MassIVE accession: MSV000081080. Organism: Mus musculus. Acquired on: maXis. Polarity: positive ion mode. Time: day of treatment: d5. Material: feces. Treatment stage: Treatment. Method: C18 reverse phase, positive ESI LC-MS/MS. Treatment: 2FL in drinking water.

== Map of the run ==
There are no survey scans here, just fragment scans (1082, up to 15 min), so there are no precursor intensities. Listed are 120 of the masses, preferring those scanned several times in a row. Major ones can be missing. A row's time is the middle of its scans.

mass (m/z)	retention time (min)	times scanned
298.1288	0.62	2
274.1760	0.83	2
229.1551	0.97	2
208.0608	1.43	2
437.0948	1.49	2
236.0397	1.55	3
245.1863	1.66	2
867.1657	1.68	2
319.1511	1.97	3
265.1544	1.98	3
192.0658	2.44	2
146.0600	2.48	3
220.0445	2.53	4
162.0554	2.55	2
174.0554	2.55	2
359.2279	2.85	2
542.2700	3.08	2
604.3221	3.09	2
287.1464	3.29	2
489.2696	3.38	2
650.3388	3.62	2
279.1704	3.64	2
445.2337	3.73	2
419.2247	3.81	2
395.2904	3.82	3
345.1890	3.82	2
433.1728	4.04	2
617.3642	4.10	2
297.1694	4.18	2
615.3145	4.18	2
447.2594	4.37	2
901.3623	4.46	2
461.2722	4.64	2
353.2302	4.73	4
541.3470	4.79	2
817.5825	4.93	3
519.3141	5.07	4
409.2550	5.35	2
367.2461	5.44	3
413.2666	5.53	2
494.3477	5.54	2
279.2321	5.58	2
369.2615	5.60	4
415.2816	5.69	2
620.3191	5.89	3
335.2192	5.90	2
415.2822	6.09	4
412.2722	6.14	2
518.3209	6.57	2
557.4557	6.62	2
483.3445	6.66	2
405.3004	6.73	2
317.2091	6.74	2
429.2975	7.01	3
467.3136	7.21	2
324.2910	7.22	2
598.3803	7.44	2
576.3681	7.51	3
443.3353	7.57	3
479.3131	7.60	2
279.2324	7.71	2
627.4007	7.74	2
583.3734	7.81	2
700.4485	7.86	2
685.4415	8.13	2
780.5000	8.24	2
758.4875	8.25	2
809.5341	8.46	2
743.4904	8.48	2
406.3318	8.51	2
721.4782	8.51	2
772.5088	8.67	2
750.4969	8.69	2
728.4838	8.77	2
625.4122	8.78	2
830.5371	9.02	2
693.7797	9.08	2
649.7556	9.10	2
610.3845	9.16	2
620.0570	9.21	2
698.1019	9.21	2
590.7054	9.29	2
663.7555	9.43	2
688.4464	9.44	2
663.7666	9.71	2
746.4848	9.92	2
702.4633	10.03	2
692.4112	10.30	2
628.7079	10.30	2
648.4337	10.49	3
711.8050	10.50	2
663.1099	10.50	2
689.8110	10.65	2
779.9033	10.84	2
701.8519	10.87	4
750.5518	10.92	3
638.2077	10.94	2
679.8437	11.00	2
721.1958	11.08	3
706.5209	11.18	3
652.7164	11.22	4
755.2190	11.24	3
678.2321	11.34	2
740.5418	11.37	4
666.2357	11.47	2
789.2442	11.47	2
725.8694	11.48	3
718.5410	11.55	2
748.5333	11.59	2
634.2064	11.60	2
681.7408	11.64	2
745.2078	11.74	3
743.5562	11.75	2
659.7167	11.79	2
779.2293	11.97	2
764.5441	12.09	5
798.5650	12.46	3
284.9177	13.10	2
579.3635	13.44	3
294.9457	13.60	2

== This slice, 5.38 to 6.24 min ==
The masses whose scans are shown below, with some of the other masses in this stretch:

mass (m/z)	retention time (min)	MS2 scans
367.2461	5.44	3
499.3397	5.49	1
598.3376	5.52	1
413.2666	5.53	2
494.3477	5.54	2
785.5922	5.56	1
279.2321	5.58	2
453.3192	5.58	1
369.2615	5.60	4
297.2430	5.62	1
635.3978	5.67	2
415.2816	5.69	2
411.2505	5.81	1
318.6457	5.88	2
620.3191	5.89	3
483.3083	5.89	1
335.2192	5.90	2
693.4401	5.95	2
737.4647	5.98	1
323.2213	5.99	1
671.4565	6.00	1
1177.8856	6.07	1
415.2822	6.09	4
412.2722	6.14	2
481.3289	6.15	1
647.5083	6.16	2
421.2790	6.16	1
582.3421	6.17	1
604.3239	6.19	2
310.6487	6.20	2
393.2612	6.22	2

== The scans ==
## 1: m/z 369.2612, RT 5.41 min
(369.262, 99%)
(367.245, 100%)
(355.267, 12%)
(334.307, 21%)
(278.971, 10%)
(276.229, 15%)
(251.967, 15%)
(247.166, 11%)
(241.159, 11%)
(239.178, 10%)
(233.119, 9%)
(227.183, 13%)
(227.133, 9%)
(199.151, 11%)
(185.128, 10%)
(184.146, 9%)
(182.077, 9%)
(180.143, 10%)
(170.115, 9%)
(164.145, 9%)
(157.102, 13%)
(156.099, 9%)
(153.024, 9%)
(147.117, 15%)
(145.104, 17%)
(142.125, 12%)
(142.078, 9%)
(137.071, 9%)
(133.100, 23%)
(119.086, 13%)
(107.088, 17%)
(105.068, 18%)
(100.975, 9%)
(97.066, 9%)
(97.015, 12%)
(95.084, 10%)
Ion formula probably C21H37O5+. A better scan would help confirm this.

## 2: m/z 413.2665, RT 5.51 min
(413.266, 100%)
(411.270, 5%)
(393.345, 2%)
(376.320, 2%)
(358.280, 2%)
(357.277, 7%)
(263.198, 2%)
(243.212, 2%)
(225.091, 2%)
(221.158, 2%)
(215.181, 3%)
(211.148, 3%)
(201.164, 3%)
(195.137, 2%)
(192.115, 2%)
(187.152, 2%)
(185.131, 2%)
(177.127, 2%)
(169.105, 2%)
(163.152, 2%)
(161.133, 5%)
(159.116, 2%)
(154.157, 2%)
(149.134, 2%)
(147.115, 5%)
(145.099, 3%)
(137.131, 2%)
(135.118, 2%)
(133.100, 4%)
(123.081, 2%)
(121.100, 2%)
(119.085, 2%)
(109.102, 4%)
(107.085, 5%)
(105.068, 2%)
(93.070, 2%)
Ion formula C24H38NaO4+; adduct and structure open. (p = 0.91). Class: Steroids and steroid derivatives.
Peak assignments:
93.070: C7H9+
107.085: C8H11+
109.102: C8H13+
119.085: C9H11+
123.081: C8H11O+
133.100: C10H13+
135.118: C10H15+
159.116: C12H15+
161.133: C12H17+
177.127: C12H17O+
195.137: C12H19O2+
201.164: C15H21+
211.148: C16H19+
243.212: C18H27+ (C6H11NaO4 lost)
413.266: C24H38NaO4+ precursor

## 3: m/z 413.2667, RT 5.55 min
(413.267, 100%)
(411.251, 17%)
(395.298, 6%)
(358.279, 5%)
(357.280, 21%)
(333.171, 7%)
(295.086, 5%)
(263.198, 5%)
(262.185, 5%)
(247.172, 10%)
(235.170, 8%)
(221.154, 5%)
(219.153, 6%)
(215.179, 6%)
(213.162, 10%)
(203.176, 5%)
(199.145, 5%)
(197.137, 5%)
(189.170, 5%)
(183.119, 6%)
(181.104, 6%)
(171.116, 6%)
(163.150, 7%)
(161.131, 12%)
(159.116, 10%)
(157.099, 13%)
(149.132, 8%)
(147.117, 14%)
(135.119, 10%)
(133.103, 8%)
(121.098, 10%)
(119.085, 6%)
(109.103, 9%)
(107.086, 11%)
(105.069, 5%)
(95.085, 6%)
Likely formula C24H38O4 ([M+Na]+, ion C24H38NaO4+). (p = 0.90). Class: Steroids and steroid derivatives.
Peak assignments:
95.085: C7H11+
107.086: C8H11+
119.085: C9H11+
147.117: C11H15+
149.132: C11H17+
159.116: C12H15+
171.116: C13H15+
221.154: C14H21O2+ (C10H17NaO2 lost)
235.170: C15H23O2+ (C9H15NaO2 lost)
263.198: C15H28NaO2+ (C9H10O2 lost)
413.267: C24H38NaO4+ precursor
Possible structures for C24H38O4 [M+Na]+ (probability):
Apocholic acid, CC(CCC(=O)O)C1CCC2=C3CCC4CC(O)CCC4(C)C3CC(O)C21C, p=43%
not listed, p=57%

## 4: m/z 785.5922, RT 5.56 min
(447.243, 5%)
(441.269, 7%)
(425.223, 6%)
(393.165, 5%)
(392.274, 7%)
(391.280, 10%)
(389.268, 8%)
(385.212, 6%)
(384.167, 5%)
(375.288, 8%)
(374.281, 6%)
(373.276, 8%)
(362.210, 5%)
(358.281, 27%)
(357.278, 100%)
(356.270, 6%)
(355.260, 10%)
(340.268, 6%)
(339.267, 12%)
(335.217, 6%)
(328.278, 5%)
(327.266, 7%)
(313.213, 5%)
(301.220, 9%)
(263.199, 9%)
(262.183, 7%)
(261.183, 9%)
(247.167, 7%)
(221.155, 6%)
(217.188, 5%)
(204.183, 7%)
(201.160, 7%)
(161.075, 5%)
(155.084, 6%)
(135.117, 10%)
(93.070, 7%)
Ion formula C48H81O8+; adduct and structure open. (p = 0.98).
Peak assignments:
93.070: C7H9+
135.117: C10H15+
155.084: C12H11+
221.155: C14H21O2+
261.183: C17H25O2+
263.199: C17H27O2+
327.266: C23H35O+
339.267: C24H35O+
355.260: C24H35O2+
357.278: C24H37O2+
373.276: C24H37O3+
375.288: C24H39O3+
389.268: C24H37O4+

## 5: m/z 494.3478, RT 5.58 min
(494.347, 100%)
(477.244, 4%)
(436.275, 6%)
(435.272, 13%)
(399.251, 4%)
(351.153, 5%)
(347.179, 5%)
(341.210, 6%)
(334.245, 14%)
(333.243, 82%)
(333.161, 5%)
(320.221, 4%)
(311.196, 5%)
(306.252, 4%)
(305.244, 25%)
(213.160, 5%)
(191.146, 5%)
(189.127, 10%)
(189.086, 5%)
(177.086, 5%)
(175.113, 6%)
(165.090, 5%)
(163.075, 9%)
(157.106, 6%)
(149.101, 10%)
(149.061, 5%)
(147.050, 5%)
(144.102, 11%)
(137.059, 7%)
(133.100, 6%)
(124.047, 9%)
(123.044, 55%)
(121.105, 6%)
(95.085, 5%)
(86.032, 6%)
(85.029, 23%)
Ion formula probably C28H48NO6+. A better scan would help confirm this. (p = 0.77).
Peak assignments:
85.029: C4H5O2+
95.085: C7H11+
123.044: C7H7O2+
133.100: C10H13+
137.059: C8H9O2+
144.102: C7H14NO2+
149.061: C9H9O2+
163.075: C10H11O2+
165.090: C10H13O2+
189.127: C13H17O+
320.221: C19H30NO3+ (C9H18O3 lost)
333.243: C21H33O3+ (C7H15NO3 lost)
399.251: C25H35O4+
435.272: C25H39O6+ (C3H9N lost)
494.347: C28H48NO6+ precursor

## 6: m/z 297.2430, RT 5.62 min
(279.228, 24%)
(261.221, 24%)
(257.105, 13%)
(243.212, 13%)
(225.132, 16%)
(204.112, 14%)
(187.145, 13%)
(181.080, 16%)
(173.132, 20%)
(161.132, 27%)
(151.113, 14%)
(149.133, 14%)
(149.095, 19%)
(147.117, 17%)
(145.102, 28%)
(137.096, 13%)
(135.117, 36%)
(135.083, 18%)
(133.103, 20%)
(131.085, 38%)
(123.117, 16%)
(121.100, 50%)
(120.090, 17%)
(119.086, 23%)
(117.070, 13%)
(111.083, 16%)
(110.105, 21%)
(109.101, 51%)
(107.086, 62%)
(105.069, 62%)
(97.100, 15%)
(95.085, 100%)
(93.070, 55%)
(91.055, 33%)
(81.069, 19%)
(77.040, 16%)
Ion formula C18H33O3+; adduct and structure open. (p = 0.99).
Peak assignments:
81.069: C6H9+
91.055: C7H7+
93.070: C7H9+
95.085: C7H11+
105.069: C8H9+
107.086: C8H11+ (C10H22O3 lost)
109.101: C8H13+ (C10H20O3 lost)
117.070: C9H9+
119.086: C9H11+
121.100: C9H13+ (C9H20O3 lost)
123.117: C9H15+ (C9H18O3 lost)
131.085: C10H11+
135.117: C10H15+ (C8H18O3 lost)
137.096: C9H13O+ (C9H20O2 lost)
145.102: C11H13+
147.117: C11H15+
149.095: C10H13O+
149.133: C11H17+ (C7H16O3 lost)
151.113: C10H15O+ (C8H18O2 lost)
161.132: C12H17+
243.212: C18H27+ (3 H2O lost)
261.221: C18H29O+ (2 H2O lost)

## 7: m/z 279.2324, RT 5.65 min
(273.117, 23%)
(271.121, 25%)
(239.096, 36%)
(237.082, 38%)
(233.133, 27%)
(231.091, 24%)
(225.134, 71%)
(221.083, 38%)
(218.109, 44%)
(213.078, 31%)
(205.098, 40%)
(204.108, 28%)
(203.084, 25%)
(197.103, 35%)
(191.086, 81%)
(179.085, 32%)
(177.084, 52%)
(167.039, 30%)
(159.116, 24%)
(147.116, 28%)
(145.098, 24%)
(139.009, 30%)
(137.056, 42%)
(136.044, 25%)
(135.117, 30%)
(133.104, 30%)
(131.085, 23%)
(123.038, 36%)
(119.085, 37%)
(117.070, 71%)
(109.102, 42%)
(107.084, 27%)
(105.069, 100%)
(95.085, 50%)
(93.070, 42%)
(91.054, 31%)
Ion formula C18H31O2+; adduct and structure open. Some main peaks are unassigned, so the spectrum may be mixed.

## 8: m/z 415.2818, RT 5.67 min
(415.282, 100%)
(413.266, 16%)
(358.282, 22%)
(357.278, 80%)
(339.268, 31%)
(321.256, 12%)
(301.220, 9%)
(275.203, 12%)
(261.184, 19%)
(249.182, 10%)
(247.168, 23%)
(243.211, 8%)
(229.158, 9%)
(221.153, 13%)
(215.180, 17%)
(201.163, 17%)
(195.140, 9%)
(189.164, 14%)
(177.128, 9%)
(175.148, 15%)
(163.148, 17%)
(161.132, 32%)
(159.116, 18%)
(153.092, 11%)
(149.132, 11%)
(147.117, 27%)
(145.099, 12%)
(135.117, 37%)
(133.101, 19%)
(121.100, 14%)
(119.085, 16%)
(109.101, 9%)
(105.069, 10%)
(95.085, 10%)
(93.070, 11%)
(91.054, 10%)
[M+Na]+ of C24H40O4; probably ChenoDeoxyCholic acid, CC(CCC(=O)O)C1CCC2C3C(O)CC4CC(O)CCC4(C)C3CCC12C or a near isomer. (p = 0.89). Class: Steroids and steroid derivatives.
Peak assignments:
91.054: C7H7+
93.070: C7H9+
95.085: C7H11+
105.069: C8H9+
109.101: C8H13+
119.085: C9H11+
121.100: C9H13+
133.101: C10H13+
135.117: C10H15+
147.117: C11H15+
149.132: C11H17+
153.092: C9H13O2+
159.116: C12H15+
161.132: C12H17+
163.148: C12H19+
175.148: C13H19+
177.128: C12H17O+
189.164: C14H21+
201.163: C15H21+
215.180: C16H23+
221.153: C14H21O2+ (C10H19NaO2 lost)
243.211: C18H27+ (C6H13NaO4 lost)
249.182: C14H26NaO2+ (C10H14O2 lost)
415.282: C24H40NaO4+ precursor

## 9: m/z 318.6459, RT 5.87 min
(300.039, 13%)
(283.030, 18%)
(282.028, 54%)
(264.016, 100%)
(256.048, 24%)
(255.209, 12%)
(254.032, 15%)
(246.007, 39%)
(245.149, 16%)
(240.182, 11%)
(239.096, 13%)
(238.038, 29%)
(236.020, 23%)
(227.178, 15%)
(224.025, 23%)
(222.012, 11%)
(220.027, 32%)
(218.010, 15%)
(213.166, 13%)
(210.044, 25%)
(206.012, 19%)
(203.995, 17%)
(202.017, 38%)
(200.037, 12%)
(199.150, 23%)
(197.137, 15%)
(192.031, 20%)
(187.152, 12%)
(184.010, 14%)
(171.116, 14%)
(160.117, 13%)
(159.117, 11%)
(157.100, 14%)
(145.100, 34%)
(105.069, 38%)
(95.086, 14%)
By mass alone: 95.086 C7H11+.

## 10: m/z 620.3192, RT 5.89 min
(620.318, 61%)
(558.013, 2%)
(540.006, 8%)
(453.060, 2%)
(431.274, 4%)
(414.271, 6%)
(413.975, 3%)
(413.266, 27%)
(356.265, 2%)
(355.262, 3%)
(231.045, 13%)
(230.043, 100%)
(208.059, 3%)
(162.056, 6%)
Formula candidates: C29H51NO11P+, score 0.22.

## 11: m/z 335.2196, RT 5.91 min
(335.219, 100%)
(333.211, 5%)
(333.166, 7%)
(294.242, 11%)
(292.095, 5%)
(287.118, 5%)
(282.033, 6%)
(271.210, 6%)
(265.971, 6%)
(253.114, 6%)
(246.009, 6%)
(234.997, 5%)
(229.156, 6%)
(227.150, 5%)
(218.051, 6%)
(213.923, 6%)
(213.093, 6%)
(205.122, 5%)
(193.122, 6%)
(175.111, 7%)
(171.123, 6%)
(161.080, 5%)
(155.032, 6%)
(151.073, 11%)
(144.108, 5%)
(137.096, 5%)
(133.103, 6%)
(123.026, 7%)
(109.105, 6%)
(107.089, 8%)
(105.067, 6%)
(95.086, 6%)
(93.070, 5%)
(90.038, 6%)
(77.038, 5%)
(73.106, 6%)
Ion formula probably C20H31O4+. The call may need more than this one scan.

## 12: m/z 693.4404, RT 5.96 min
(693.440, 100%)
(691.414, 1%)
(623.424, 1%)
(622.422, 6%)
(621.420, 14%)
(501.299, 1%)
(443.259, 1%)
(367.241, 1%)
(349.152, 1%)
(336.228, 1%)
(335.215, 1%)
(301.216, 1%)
Ion formula probably C33H66NaO13+. (p = 0.62).
Possible structures for C33H66O13 [M+Na]+ (probability):
CC(O)COC(C)COC(C)COC(C)COC(C)COC(C)COC(C)COC(C)COC(C)COC(C)COCCC(=O)O, p=49%
not listed, p=51%

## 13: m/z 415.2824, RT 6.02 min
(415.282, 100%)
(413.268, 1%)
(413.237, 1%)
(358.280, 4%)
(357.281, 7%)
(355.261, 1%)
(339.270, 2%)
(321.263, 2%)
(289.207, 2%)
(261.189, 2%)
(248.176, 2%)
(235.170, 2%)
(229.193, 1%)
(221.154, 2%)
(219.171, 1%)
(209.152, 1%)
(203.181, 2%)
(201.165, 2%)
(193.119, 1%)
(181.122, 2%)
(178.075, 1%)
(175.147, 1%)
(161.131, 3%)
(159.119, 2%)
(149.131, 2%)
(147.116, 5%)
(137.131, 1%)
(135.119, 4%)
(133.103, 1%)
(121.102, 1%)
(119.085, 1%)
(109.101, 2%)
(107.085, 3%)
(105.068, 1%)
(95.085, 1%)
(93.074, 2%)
Likely formula C24H40O4 ([M+Na]+, ion C24H40NaO4+). (p = 0.75).
Peak assignments:
95.085: C7H11+
107.085: C8H11+
109.101: C8H13+
119.085: C9H11+
121.102: C9H13+
147.116: C11H15+
181.122: C11H17O2+
193.119: C10H18NaO2+
201.165: C15H21+
203.181: C15H23+
219.171: C13H24NaO+ (C11H16O3 lost)
221.154: C14H21O2+ (C10H19NaO2 lost)
235.170: C15H23O2+ (C9H17NaO2 lost)
339.270: C24H35O+
355.261: C22H36NaO2+ (C2H4O2 lost)
357.281: C24H37O2+
415.282: C24H40NaO4+ precursor
Possible structures for C24H40O4 [M+Na]+ (probability):
Deoxycholic acid, CC(CCC(=O)O)C1CCC2C3CCC4CC(O)CCC4(C)C3CC(O)C12C, p=7%
CC(CCC(=O)O)C1CCC2C1C(C)CC1C2C(O)CC2CC(O)CCC21C, p=6%
ChenoDeoxyCholic acid, CC(CCC(=O)O)C1CCC2C3C(O)CC4CC(O)CCC4(C)C3CCC12C, p=3%
not listed, p=84%

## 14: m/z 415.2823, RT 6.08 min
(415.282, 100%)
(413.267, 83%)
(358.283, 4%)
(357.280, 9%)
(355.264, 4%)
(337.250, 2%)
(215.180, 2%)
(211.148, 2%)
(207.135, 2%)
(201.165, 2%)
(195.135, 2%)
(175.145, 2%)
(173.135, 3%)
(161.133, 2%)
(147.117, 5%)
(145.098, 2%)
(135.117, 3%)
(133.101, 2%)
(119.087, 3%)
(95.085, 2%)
Ion formula C24H40NaO4+; adduct and structure open.

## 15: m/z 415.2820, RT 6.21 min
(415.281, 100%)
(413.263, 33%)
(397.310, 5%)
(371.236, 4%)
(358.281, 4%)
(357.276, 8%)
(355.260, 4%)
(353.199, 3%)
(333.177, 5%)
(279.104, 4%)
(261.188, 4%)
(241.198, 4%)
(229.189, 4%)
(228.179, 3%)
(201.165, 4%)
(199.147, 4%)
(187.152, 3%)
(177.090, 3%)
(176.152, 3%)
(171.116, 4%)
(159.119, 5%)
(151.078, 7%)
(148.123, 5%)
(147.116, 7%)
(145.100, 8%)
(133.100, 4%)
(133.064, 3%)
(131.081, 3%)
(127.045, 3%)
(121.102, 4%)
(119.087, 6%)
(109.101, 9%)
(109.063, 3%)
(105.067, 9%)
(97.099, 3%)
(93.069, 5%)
Ion formula probably C24H40NaO4+. (p = 0.66).
Peak assignments:
109.101: C8H13+
119.087: C9H11+
121.102: C9H13+
133.064: C9H9O+
133.100: C10H13+
145.100: C11H13+
147.116: C11H15+
171.116: C13H15+
201.165: C15H21+
355.260: C22H36NaO2+ (C2H4O2 lost)
415.281: C24H40NaO4+ precursor

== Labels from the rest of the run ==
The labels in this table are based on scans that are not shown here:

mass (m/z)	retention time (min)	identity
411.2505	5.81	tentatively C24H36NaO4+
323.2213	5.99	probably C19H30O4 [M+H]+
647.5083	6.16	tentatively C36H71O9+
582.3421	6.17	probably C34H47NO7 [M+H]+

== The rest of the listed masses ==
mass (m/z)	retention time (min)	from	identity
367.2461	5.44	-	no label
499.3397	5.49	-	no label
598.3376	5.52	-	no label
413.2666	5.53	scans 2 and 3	probably C24H38O4 [M+Na]+
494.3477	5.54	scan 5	tentatively C28H48NO6+
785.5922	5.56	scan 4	C48H81O8+
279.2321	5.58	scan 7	probably C18H31O2+ (the spectrum may be mixed)
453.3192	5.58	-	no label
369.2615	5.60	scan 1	tentatively C21H37O5+
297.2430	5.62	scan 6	C18H33O3+
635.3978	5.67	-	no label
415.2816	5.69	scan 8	likely ChenoDeoxyCholic acid or an isomer, C24H40O4 [M+Na]+
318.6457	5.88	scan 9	no label
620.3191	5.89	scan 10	no label
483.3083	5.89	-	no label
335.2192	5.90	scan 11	tentatively C20H31O4+
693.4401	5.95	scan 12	tentatively C33H66NaO13+
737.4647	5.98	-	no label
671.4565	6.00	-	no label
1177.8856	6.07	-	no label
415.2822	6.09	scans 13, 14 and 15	probably C24H40O4 [M+Na]+
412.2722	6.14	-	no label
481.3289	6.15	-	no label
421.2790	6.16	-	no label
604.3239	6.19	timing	probably [M+Na]+ of the molecule that gives 582.3421 (C34H47NO7)
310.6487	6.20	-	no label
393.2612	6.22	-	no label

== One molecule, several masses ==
- At 6.17 min, 2 masses probably come from one molecule, C34H47NO7: 582.3421 [M+H]+ and 604.3239 [M+Na]+.